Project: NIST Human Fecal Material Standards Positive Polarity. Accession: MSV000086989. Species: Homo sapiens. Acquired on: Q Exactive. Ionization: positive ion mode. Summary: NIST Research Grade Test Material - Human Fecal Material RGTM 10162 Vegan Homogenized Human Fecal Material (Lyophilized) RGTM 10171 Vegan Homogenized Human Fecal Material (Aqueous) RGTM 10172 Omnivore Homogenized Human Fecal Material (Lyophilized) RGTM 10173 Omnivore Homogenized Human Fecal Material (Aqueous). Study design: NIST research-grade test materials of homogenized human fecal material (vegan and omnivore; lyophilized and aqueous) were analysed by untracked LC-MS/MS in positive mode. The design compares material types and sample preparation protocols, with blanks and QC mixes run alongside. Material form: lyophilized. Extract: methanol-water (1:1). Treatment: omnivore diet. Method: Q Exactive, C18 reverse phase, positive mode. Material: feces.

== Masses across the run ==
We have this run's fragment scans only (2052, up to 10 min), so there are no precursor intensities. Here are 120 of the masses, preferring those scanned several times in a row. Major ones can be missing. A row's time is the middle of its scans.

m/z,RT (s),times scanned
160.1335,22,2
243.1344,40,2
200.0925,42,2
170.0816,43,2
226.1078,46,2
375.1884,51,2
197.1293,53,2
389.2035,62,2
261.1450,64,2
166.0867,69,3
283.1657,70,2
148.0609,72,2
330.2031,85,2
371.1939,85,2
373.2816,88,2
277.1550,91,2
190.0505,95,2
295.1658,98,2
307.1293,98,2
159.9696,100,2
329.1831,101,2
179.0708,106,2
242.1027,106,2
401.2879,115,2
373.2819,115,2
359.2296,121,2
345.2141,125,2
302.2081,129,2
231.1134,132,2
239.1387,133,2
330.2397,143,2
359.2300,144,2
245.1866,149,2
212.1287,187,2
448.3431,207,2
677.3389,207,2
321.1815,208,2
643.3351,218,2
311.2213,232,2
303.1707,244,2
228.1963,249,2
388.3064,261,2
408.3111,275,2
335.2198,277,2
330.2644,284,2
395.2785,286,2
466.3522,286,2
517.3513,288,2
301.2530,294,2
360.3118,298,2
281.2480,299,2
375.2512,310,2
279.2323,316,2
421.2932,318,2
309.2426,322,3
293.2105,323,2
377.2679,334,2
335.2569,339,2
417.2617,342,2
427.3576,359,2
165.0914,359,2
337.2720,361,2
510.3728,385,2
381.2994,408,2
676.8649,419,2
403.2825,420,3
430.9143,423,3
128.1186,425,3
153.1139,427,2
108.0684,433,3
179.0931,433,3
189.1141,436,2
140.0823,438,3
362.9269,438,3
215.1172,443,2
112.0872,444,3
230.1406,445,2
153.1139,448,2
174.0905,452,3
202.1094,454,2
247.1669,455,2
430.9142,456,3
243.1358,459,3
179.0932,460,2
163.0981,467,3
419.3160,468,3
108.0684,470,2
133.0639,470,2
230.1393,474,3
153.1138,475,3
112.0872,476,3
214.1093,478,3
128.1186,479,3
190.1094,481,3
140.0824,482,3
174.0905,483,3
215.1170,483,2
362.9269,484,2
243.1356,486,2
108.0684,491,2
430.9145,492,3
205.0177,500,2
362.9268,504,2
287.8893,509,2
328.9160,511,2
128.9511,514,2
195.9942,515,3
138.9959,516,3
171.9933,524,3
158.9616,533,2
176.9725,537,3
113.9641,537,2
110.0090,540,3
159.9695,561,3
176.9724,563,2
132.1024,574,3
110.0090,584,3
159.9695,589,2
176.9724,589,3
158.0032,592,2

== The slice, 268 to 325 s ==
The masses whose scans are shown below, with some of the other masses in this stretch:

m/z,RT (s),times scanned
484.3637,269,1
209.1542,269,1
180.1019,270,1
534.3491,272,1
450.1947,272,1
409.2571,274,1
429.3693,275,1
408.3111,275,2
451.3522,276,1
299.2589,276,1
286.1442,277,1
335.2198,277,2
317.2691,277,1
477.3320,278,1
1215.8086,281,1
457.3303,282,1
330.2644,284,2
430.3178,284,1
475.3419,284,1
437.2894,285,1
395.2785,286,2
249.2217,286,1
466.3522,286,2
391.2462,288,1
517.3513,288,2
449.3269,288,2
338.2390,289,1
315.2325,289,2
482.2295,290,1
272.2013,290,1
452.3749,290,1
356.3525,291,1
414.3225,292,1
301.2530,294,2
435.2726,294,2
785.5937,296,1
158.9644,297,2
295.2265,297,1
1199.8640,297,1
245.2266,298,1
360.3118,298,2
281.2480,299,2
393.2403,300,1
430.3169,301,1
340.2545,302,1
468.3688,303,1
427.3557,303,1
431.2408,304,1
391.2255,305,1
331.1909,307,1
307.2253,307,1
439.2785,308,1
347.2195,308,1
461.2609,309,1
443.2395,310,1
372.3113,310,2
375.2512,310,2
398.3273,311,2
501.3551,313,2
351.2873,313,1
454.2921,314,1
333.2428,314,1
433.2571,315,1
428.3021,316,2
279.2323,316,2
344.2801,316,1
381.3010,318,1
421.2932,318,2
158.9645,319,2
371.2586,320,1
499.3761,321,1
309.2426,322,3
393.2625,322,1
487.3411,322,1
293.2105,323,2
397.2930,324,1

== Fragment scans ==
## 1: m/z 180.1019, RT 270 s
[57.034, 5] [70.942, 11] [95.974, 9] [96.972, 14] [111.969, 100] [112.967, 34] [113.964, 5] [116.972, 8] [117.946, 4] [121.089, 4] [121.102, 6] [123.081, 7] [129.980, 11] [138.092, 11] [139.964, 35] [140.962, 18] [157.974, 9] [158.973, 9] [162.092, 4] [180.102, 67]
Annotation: C10H14NO2+; most likely C10H13NO2 as [M+H]+. No structure assigned. Much of the strong signal is not assigned to this ion.

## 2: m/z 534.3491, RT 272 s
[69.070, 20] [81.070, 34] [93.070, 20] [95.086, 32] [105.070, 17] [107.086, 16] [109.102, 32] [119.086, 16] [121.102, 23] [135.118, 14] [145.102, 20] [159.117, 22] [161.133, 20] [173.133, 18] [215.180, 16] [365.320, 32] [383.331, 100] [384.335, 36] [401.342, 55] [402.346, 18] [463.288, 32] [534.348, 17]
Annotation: Best ion formula, uncertain: C27H52NO7S+. This scan alone may not settle the call. Estimated probability 0.65.
Peaks: 69.070 C5H9+; 81.070 C6H9+; 93.070 C7H9+; 95.086 C7H11+; 105.070 C8H9+; 107.086 C8H11+; 109.102 C8H13+; 119.086 C9H11+; 121.102 C9H13+; 135.118 C10H15+; 145.102 C11H13+; 159.117 C12H15+; 161.133 C12H17+; 173.133 C13H17+; 215.180 C16H23+; 463.288 C27H43O4S+; 534.348 precursor

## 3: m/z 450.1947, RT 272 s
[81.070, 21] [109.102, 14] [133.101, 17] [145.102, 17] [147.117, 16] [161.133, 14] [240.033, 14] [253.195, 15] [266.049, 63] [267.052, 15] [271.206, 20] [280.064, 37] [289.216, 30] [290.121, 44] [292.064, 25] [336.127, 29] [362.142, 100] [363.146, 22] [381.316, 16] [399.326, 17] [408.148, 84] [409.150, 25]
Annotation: Best ion formula, uncertain: C23H32NO6S+. Estimated probability 0.69.
Peaks: 81.070 C6H9+; 109.102 C8H13+; 133.101 C10H13+; 145.102 C11H13+; 147.117 C11H15+; 161.133 C12H17+; 240.033 C10H10NO4S+; 253.195 C19H25+; 266.049 C12H12NO4S+; 271.206 C19H27O+; 280.064 C13H14NO4S+; 289.216 C19H29O2+; 290.121 C16H20NO2S+; 292.064 C14H14NO4S+; 336.127 C17H22NO4S+; 362.142 C19H24NO4S+ (loss of C4H8O2); 408.148 C20H26NO6S+ (loss of C3H6)

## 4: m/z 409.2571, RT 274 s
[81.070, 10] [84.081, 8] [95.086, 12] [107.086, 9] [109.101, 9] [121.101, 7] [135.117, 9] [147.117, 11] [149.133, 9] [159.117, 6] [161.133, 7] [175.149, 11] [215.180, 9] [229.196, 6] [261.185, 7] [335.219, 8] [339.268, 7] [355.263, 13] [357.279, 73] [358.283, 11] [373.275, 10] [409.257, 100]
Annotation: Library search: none. Formula: undetermined. Small ions: 161.133 C12H17+, 159.117 C12H15+, 149.133 C11H17+, 147.117 C11H15+, 135.117 C10H15+, 121.101 C9H13+, 109.101 C8H13+, 107.086 C8H11+, 95.086 C7H11+, 84.081 C5H10N+, 81.070 C6H9+.

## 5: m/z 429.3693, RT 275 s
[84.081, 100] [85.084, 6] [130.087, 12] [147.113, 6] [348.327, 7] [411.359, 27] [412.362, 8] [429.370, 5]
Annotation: Tentatively 6-amino-2-(12-hydroxyoctadecanoylamino)hexanoic acid, CCCCCCC(O)CCCCCCCCCCC(=O)NC(CCCCN)C(=O)O or a related isomer (C24H48N2O4, [M+H]+). Estimated probability 0.52. Likely class: Carboxylic acids and derivatives.
Peaks: 84.081 C5H10N+; 130.087 C6H12NO2+; 147.113 C6H15N2O2+; 348.327 C23H42NO+; 411.359 C24H47N2O3+ (loss of H2O); 429.370 precursor
Candidates for C24H48N2O4 [M+H]+, with the chance of each: 6-amino-2-(12-hydroxyoctadecanoylamino)hexanoic acid, CCCCCCC(O)CCCCCCCCCCC(=O)NC(CCCCN)C(=O)O: 0.26; CCCCCCC(O)CCCCCCCCCCC(=O)NCCCCC(N)C(=O)O (in silico): 0.03; not listed: 0.71

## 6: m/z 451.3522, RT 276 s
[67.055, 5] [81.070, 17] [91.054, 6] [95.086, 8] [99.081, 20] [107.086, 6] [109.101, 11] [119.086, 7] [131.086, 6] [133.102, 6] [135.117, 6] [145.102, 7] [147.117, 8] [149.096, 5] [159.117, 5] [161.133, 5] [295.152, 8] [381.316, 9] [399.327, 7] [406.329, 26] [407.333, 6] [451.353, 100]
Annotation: Appears at about the same time as scan 5, and together they fit one molecule, C24H48N2O4, as [M+H]+ there and [M+Na]+ here. From this scan alone: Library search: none. Formula: undetermined. Small ions: 161.133 C12H17+, 159.117 C12H15+, 149.096 C10H13O+, 147.117 C11H15+, 145.102 C11H13+, 135.117 C10H15+, 133.102 C10H13+, 131.086 C10H11+, 119.086 C9H11+, 109.101 C8H13+, 107.086 C8H11+, 99.081 C6H11O+, 95.086 C7H11+, 91.054 C7H7+, 81.070 C6H9+, 67.055 C5H7+. Commonly read as 91.054 (benzyl or tropylium), though other structures fit.

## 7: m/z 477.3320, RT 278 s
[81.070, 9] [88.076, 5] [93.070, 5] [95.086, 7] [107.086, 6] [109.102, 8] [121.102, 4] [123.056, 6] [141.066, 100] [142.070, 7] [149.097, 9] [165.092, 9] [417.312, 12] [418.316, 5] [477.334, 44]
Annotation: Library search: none. Tentative formulas, best first: C27H45N2O5+, score 0.19. Neutral losses: C2H4O2 to 417.312. Small ions: 165.092 C10H13O2+, 149.097 C10H13O+, 141.066 C6H9N2O2+, 123.056 C6H7N2O+, 109.102 C8H13+, 107.086 C8H11+, 95.086 C7H11+, 81.070 C6H9+.

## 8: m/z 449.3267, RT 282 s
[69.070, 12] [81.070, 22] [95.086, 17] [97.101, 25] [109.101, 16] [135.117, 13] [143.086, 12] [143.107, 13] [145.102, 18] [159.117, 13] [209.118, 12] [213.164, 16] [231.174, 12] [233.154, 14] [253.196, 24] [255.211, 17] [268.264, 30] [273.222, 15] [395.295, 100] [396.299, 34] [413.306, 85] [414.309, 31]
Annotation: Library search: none. Formula: undetermined. Neutral losses: 2 H2O to 413.306, 3 H2O to 395.295. Small ions: 159.117 C12H15+, 145.102 C11H13+, 143.107 C8H15O2+, 143.086 C11H11+, 135.117 C10H15+, 109.101 C8H13+, 97.101 C7H13+, 95.086 C7H11+, 81.070 C6H9+, 69.070 C5H9+.

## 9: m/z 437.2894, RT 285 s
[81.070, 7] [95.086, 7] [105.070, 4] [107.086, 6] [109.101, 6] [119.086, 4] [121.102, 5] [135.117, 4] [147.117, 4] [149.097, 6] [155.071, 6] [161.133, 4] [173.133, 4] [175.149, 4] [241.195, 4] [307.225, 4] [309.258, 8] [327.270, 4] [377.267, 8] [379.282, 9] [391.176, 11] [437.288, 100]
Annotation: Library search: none. Formula: undetermined. Small ions: 173.133 C13H17+, 161.133 C12H17+, 155.071 C8H11O3+, 149.097 C10H13O+, 147.117 C11H15+, 135.117 C10H15+, 121.102 C9H13+, 119.086 C9H11+, 109.101 C8H13+, 107.086 C8H11+, 105.070 C8H9+, 95.086 C7H11+, 81.070 C6H9+.

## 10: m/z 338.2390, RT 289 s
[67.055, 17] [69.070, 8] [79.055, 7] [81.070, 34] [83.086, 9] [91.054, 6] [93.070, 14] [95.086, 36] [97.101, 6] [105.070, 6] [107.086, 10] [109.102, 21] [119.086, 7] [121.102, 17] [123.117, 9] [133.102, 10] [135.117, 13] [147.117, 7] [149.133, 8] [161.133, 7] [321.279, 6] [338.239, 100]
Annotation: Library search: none. Formula: undetermined. Small ions: 135.117 C10H15+, 133.102 C10H13+, 123.117 C9H15+, 121.102 C9H13+, 119.086 C9H11+, 109.102 C8H13+, 107.086 C8H11+, 105.070 C8H9+, 97.101 C7H13+, 95.086 C7H11+, 93.070 C7H9+, 91.054 C7H7+, 83.086 C6H11+, 81.070 C6H9+, 79.055 C6H7+, 69.070 C5H9+, 67.055 C5H7+. Commonly read as 91.054 (benzyl or tropylium), though other structures fit.

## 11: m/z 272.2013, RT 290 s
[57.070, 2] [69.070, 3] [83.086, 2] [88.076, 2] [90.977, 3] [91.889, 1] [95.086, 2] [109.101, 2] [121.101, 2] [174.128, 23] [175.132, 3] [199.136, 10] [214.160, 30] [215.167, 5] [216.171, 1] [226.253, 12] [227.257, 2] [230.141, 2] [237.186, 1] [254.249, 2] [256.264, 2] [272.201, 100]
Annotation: C18H26NO+; most likely C18H25NO as [M+H]+. No structure assigned. Estimated probability 0.76.
Peaks: 57.070 C4H9+; 69.070 C5H9+; 83.086 C6H11+; 88.076 C4H10NO+; 95.086 C7H11+; 109.101 C8H13+; 121.101 C9H13+; 174.128 C12H16N+ (loss of C6H10O); 199.136 C14H17N+•; 214.160 C15H20N+ (loss of C3H6O); 215.167 C15H21N+•; 272.201 precursor

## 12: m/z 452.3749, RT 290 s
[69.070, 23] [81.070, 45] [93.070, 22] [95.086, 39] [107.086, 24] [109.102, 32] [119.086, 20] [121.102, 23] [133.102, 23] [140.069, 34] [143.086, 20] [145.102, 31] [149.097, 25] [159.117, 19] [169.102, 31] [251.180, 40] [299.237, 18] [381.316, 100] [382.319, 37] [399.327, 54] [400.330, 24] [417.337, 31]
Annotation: C27H50NO4+; most likely C27H46O4 as [M+NH4]+. No structure assigned. Estimated probability 0.92.
Peaks: 69.070 C5H9+; 81.070 C6H9+; 93.070 C7H9+; 95.086 C7H11+; 107.086 C8H11+; 109.102 C8H13+; 119.086 C9H11+; 121.102 C9H13+; 133.102 C10H13+; 143.086 C11H11+; 145.102 C11H13+; 149.097 C10H13O+; 159.117 C12H15+; 169.102 C13H13+; 381.316 C27H41O+; 399.327 C27H43O2+ (loss of 2 H2O + NH3); 417.337 C27H45O3+ (loss of H2O + NH3)
Candidates for C27H46O4 [M+NH4]+, with the chance of each: 3alpha,7alpha,12alpha-trihydroxy-5beta-cholestan-26-al, CC(C=O)CCCC(C)C1CCC2C3C(O)CC4CC(O)CCC4(C)C3CC(O)C12C: 0.12; 5-Cholestene-3beta,7alpha,12alpha,25-tetrol, CC(CCCC(C)(C)O)C1CCC2C3C(O)C=C4CC(O)CCC4(C)C3CC(O)C12C: 0.04; CC(CCC(O)C(C)(C)O)C1CCC2C3C(O)CC4CC(=O)CCC4(C)C3CCC12C: 0.03; not listed: 0.81

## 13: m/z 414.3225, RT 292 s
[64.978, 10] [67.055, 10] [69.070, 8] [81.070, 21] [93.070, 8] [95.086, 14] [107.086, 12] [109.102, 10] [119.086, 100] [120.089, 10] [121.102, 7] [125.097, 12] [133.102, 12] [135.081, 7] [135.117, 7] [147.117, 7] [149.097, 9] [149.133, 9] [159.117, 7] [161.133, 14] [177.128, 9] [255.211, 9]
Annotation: Tentatively Radiclonic acid, CCC(C)CC(C)CC(CO)CC(C)C=C(C)C=C(CC(C)C(=O)O)C(=O)O or a related isomer (C23H40O5, [M+NH4]+). Estimated probability 0.54.
Peaks: 67.055 C5H7+; 69.070 C5H9+; 81.070 C6H9+; 93.070 C7H9+; 95.086 C7H11+; 107.086 C8H11+; 109.102 C8H13+; 119.086 C9H11+; 121.102 C9H13+; 125.097 C8H13O+; 133.102 C10H13+; 135.081 C9H11O+; 135.117 C10H15+; 147.117 C11H15+; 149.097 C10H13O+; 149.133 C11H17+; 159.117 C12H15+; 161.133 C12H17+; 177.128 C12H17O+

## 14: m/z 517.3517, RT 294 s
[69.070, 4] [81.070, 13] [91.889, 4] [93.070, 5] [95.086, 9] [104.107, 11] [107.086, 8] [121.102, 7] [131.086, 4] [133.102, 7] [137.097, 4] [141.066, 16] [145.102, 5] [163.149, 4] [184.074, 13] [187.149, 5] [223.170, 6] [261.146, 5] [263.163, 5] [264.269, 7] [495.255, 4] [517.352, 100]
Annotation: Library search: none. Formula: undetermined. Small ions: 163.149 C12H19+, 145.102 C11H13+, 141.066 C6H9N2O2+, 137.097 C9H13O+, 133.102 C10H13+, 131.086 C10H11+, 121.102 C9H13+, 107.086 C8H11+, 104.107 C5H14NO+, 95.086 C7H11+, 93.070 C7H9+, 81.070 C6H9+, 69.070 C5H9+. Commonly read as 104.107 (choline), though other structures fit.

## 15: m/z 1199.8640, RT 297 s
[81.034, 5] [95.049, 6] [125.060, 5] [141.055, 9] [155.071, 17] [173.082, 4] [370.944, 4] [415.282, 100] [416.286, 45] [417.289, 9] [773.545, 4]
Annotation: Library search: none. Formula: undetermined. Small ions: 155.071 C8H11O3+, 141.055 C7H9O3+, 125.060 C7H9O2+, 95.049 C6H7O+, 81.034 C5H5O+.

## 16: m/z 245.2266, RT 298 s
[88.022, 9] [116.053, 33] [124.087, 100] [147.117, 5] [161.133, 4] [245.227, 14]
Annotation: Composition C18H29+; not identified further. Much of the strong signal is not assigned to this ion.

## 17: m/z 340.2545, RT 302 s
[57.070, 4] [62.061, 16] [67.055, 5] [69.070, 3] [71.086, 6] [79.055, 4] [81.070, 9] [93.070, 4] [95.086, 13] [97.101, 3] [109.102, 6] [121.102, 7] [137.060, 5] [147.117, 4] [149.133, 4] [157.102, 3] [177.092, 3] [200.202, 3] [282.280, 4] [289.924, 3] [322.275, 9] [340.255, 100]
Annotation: Best ion formula, uncertain: C18H36NaO4+. The selected precursor is its M+1 isotope peak. Estimated probability 0.62.

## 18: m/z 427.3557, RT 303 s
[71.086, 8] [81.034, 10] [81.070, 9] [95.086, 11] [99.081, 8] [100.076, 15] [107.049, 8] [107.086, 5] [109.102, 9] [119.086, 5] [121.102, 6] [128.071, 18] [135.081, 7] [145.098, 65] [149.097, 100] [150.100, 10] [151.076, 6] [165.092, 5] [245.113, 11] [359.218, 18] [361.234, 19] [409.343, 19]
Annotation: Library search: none. Formula: undetermined. Small ions: 151.076 C9H11O2+, 149.097 C10H13O+, 145.098 C6H13N2O2+, 135.081 C9H11O+, 128.071 C6H10NO2+, 121.102 C9H13+, 109.102 C8H13+, 107.086 C8H11+, 107.049 C7H7O+, 100.076 C5H10NO+, 99.081 C6H11O+, 95.086 C7H11+, 81.070 C6H9+, 81.034 C5H5O+, 71.086 C5H11+.

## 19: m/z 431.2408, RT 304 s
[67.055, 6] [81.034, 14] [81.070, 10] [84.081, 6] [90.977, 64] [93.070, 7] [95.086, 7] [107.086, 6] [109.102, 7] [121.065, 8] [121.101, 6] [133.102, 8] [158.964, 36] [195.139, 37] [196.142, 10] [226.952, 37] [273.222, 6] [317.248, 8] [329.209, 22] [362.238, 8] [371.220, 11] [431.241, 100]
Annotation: Best ion formula, uncertain: C23H36NaO6+.

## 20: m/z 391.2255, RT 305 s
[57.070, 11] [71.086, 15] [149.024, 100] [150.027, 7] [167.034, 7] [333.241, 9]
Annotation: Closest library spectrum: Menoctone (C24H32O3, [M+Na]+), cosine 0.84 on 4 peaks; too weak to name it. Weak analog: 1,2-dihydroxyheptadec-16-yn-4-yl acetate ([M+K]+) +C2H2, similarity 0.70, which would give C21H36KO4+. Tentative formulas, best first: C19H36O6P+, score 0.38. Small ions: 71.086 C5H11+, 57.070 C4H9+.

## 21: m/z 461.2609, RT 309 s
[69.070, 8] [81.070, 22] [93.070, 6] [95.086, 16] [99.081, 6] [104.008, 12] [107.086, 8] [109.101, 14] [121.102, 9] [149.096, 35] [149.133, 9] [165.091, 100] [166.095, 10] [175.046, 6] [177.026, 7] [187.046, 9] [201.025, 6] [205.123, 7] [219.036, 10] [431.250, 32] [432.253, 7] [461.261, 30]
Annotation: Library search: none. Formula: undetermined. Neutral losses: CH2O to 431.250. Small ions: 165.091 C10H13O2+, 149.133 C11H17+, 149.096 C10H13O+, 121.102 C9H13+, 109.101 C8H13+, 107.086 C8H11+, 99.081 C6H11O+, 95.086 C7H11+, 93.070 C7H9+, 81.070 C6H9+, 69.070 C5H9+.

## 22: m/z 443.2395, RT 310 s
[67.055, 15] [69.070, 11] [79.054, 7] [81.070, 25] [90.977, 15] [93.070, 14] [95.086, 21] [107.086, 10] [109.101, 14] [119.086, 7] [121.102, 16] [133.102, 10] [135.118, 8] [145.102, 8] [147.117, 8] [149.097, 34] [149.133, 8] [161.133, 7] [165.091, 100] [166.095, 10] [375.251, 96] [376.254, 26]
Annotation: Best ion formula, uncertain: C24H36NaO6+. This spectrum alone may not be enough to confirm it. Estimated probability 0.55.
Peaks: 67.055 C5H7+; 69.070 C5H9+; 79.054 C6H7+; 81.070 C6H9+; 93.070 C7H9+; 95.086 C7H11+; 107.086 C8H11+; 109.101 C8H13+; 119.086 C9H11+; 121.102 C9H13+; 133.102 C10H13+; 135.118 C10H15+; 145.102 C11H13+; 147.117 C11H15+; 149.097 C10H13O+; 149.133 C11H17+; 161.133 C12H17+; 165.091 C10H13O2+

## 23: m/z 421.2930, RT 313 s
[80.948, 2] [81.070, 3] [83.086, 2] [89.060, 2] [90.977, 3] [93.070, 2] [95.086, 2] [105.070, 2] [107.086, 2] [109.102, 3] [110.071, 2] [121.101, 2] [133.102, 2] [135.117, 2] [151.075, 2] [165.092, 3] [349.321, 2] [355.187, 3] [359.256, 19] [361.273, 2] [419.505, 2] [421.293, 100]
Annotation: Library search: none. Tentative formulas, best first: C21H37N6O3+, score 0.11. Small ions: 165.092 C10H13O2+, 135.117 C10H15+, 133.102 C10H13+, 121.101 C9H13+, 110.071 C5H8N3+, 109.102 C8H13+, 107.086 C8H11+, 105.070 C8H9+, 95.086 C7H11+, 93.070 C7H9+, 89.060 C4H9O2+, 83.086 C6H11+, 81.070 C6H9+.

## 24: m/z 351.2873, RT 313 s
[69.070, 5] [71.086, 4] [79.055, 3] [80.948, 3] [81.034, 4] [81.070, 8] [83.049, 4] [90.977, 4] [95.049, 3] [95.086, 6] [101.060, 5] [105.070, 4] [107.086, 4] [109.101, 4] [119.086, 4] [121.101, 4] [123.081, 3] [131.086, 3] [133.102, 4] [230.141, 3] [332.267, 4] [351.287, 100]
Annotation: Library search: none. Formula: undetermined. Small ions: 133.102 C10H13+, 131.086 C10H11+, 123.081 C8H11O+, 121.101 C9H13+, 119.086 C9H11+, 109.101 C8H13+, 107.086 C8H11+, 105.070 C8H9+, 101.060 C5H9O2+, 95.086 C7H11+, 95.049 C6H7O+, 83.049 C5H7O+, 81.070 C6H9+, 81.034 C5H5O+, 79.055 C6H7+, 71.086 C5H11+, 69.070 C5H9+.

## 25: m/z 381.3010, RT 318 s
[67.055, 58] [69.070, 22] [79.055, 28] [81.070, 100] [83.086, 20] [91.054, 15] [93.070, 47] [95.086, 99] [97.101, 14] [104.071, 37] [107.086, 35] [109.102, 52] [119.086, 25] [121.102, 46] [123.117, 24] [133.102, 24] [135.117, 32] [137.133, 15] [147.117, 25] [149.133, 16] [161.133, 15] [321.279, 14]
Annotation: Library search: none. Formula: undetermined. Neutral losses: C2H4O2 to 321.279. Small ions: 161.133 C12H17+, 149.133 C11H17+, 147.117 C11H15+, 137.133 C10H17+, 135.117 C10H15+, 133.102 C10H13+, 123.117 C9H15+, 121.102 C9H13+, 119.086 C9H11+, 109.102 C8H13+, 107.086 C8H11+, 104.071 C4H10NO2+, 97.101 C7H13+, 95.086 C7H11+, 93.070 C7H9+, 91.054 C7H7+, 83.086 C6H11+, 81.070 C6H9+, 79.055 C6H7+, 69.070 C5H9+, 67.055 C5H7+.

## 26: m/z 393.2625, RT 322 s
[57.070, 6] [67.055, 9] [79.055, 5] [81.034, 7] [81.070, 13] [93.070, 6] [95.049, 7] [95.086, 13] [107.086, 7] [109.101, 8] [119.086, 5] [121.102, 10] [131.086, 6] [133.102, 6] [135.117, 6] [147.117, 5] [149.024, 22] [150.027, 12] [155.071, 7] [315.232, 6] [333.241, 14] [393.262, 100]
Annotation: Composition C21H38NaO5+; not identified further. Estimated probability 0.93.
Peaks: 57.070 C4H9+; 67.055 C5H7+; 79.055 C6H7+; 81.034 C5H5O+; 81.070 C6H9+; 93.070 C7H9+; 95.049 C6H7O+; 95.086 C7H11+; 107.086 C8H11+; 109.101 C8H13+; 119.086 C9H11+; 121.102 C9H13+; 131.086 C10H11+; 133.102 C10H13+; 135.117 C10H15+; 147.117 C11H15+; 155.071 C8H11O3+; 333.241 C19H34NaO3+ (loss of C2H4O2); 393.262 precursor

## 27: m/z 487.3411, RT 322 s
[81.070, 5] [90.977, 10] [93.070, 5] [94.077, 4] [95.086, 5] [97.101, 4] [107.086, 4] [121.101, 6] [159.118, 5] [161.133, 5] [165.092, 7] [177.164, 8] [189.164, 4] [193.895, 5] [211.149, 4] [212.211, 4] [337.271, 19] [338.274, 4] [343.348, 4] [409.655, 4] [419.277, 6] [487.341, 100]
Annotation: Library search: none. Formula: undetermined. Small ions: 165.092 C10H13O2+, 161.133 C12H17+, 159.118 C12H15+, 121.101 C9H13+, 107.086 C8H11+, 97.101 C7H13+, 95.086 C7H11+, 93.070 C7H9+, 81.070 C6H9+.

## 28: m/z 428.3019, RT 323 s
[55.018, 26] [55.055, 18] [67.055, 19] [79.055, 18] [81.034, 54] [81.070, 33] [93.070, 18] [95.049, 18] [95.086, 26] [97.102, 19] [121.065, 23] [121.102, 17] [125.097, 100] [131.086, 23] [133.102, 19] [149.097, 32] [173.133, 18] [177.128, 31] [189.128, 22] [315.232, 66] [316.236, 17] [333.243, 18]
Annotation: C23H42NO6+; most likely C23H38O6 as [M+NH4]+. No structure assigned. Estimated probability 0.73.
Peaks: 55.018 C3H3O+; 55.055 C4H7+; 67.055 C5H7+; 79.055 C6H7+; 81.034 C5H5O+; 81.070 C6H9+; 93.070 C7H9+; 95.049 C6H7O+; 95.086 C7H11+; 97.102 C7H13+; 121.065 C8H9O+; 121.102 C9H13+; 125.097 C8H13O+; 131.086 C10H11+; 133.102 C10H13+; 149.097 C10H13O+; 173.133 C13H17+; 177.128 C12H17O+; 189.128 C13H17O+; 315.232 C21H31O2+; 333.243 C21H33O3+

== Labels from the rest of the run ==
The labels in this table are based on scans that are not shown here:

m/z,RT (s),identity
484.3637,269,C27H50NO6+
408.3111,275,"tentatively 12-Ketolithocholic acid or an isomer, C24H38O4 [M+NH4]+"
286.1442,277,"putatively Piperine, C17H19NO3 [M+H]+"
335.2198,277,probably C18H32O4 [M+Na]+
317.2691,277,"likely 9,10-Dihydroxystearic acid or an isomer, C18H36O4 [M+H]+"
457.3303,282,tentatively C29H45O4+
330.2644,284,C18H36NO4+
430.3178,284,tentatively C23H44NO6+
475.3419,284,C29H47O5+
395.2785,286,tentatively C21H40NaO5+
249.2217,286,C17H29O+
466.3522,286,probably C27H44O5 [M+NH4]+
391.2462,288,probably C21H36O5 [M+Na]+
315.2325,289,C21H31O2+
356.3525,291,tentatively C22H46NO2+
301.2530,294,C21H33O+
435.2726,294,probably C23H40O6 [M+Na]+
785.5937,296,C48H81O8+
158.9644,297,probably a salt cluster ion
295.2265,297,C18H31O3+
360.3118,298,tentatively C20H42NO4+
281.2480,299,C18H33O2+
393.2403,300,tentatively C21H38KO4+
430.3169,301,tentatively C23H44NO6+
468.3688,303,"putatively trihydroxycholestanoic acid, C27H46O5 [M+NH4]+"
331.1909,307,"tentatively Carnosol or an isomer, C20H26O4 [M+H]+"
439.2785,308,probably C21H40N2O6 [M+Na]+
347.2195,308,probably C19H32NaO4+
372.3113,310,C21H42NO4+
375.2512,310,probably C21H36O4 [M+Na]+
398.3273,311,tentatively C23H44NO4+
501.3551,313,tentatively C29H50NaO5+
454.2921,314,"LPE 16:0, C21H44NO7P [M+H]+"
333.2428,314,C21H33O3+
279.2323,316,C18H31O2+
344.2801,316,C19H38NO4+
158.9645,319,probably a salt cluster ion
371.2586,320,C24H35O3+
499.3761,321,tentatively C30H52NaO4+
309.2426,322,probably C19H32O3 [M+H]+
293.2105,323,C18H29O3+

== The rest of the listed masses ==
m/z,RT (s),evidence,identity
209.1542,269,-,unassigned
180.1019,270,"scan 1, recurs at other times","probably C10H13NO2 [M+H]+ (the spectrum may be mixed) (perhaps background, or a peak's tail)"
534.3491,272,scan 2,tentatively C27H52NO7S+
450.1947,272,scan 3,tentatively C23H32NO6S+
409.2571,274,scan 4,unassigned
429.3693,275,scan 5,"tentatively 6-amino-2-(12-hydroxyoctadecanoylamino)hexanoic acid or an isomer, C24H48N2O4 [M+H]+"
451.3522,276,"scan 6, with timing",probably [M+Na]+ of the molecule that gives 429.3693 (C24H48N2O4)
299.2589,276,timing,"probably [M+H-H2O]+ of the molecule that gives 317.2691 (likely 9,10-Dihydroxystearic acid or an isomer)"
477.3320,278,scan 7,unassigned
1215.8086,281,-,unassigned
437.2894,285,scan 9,unassigned
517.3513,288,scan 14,unassigned
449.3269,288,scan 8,unassigned
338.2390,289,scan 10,unassigned
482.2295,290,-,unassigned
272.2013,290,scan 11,probably C18H25NO [M+H]+
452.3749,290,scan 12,probably C27H46O4 [M+NH4]+
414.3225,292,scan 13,"tentatively Radiclonic acid or an isomer, C23H40O5 [M+NH4]+"
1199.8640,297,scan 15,unassigned
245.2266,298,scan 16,probably C18H29+ (the spectrum may be mixed)
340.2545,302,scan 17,perhaps an isotope peak of C18H36NaO4+
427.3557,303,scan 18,unassigned
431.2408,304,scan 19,tentatively C23H36NaO6+
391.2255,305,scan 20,unassigned
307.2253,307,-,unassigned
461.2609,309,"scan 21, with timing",probably [M+2Na-H]+ of the molecule that gives 439.2785 (C21H40N2O6)
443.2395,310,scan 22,tentatively C24H36NaO6+
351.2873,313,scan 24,unassigned
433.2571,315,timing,probably [M+Na]+ of the molecule that gives 428.3021 (C23H38O6)
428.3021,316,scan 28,probably C23H38O6 [M+NH4]+
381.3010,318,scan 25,unassigned
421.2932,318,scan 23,unassigned
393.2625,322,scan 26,C21H38NaO5+
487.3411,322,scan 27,unassigned
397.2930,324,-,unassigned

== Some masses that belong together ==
- At 275 s, 2 masses probably come from one molecule, tentatively 6-amino-2-(12-hydroxyoctadecanoylamino)hexanoic acid or an isomer (C24H48N2O4): 429.3693 [M+H]+ and 451.3522 [M+Na]+.
- At 277 s, 2 masses probably come from one molecule, likely 9,10-Dihydroxystearic acid or an isomer (C18H36O4): 317.2691 [M+H]+ and 299.2589 [M+H-H2O]+.
- At 308 s, 2 masses probably come from one molecule, C21H40N2O6: 439.2785 [M+Na]+ and 461.2609 [M+2Na-H]+.
- At 316 s, 2 masses probably come from one molecule, C23H38O6: 428.3021 [M+NH4]+ and 433.2571 [M+Na]+.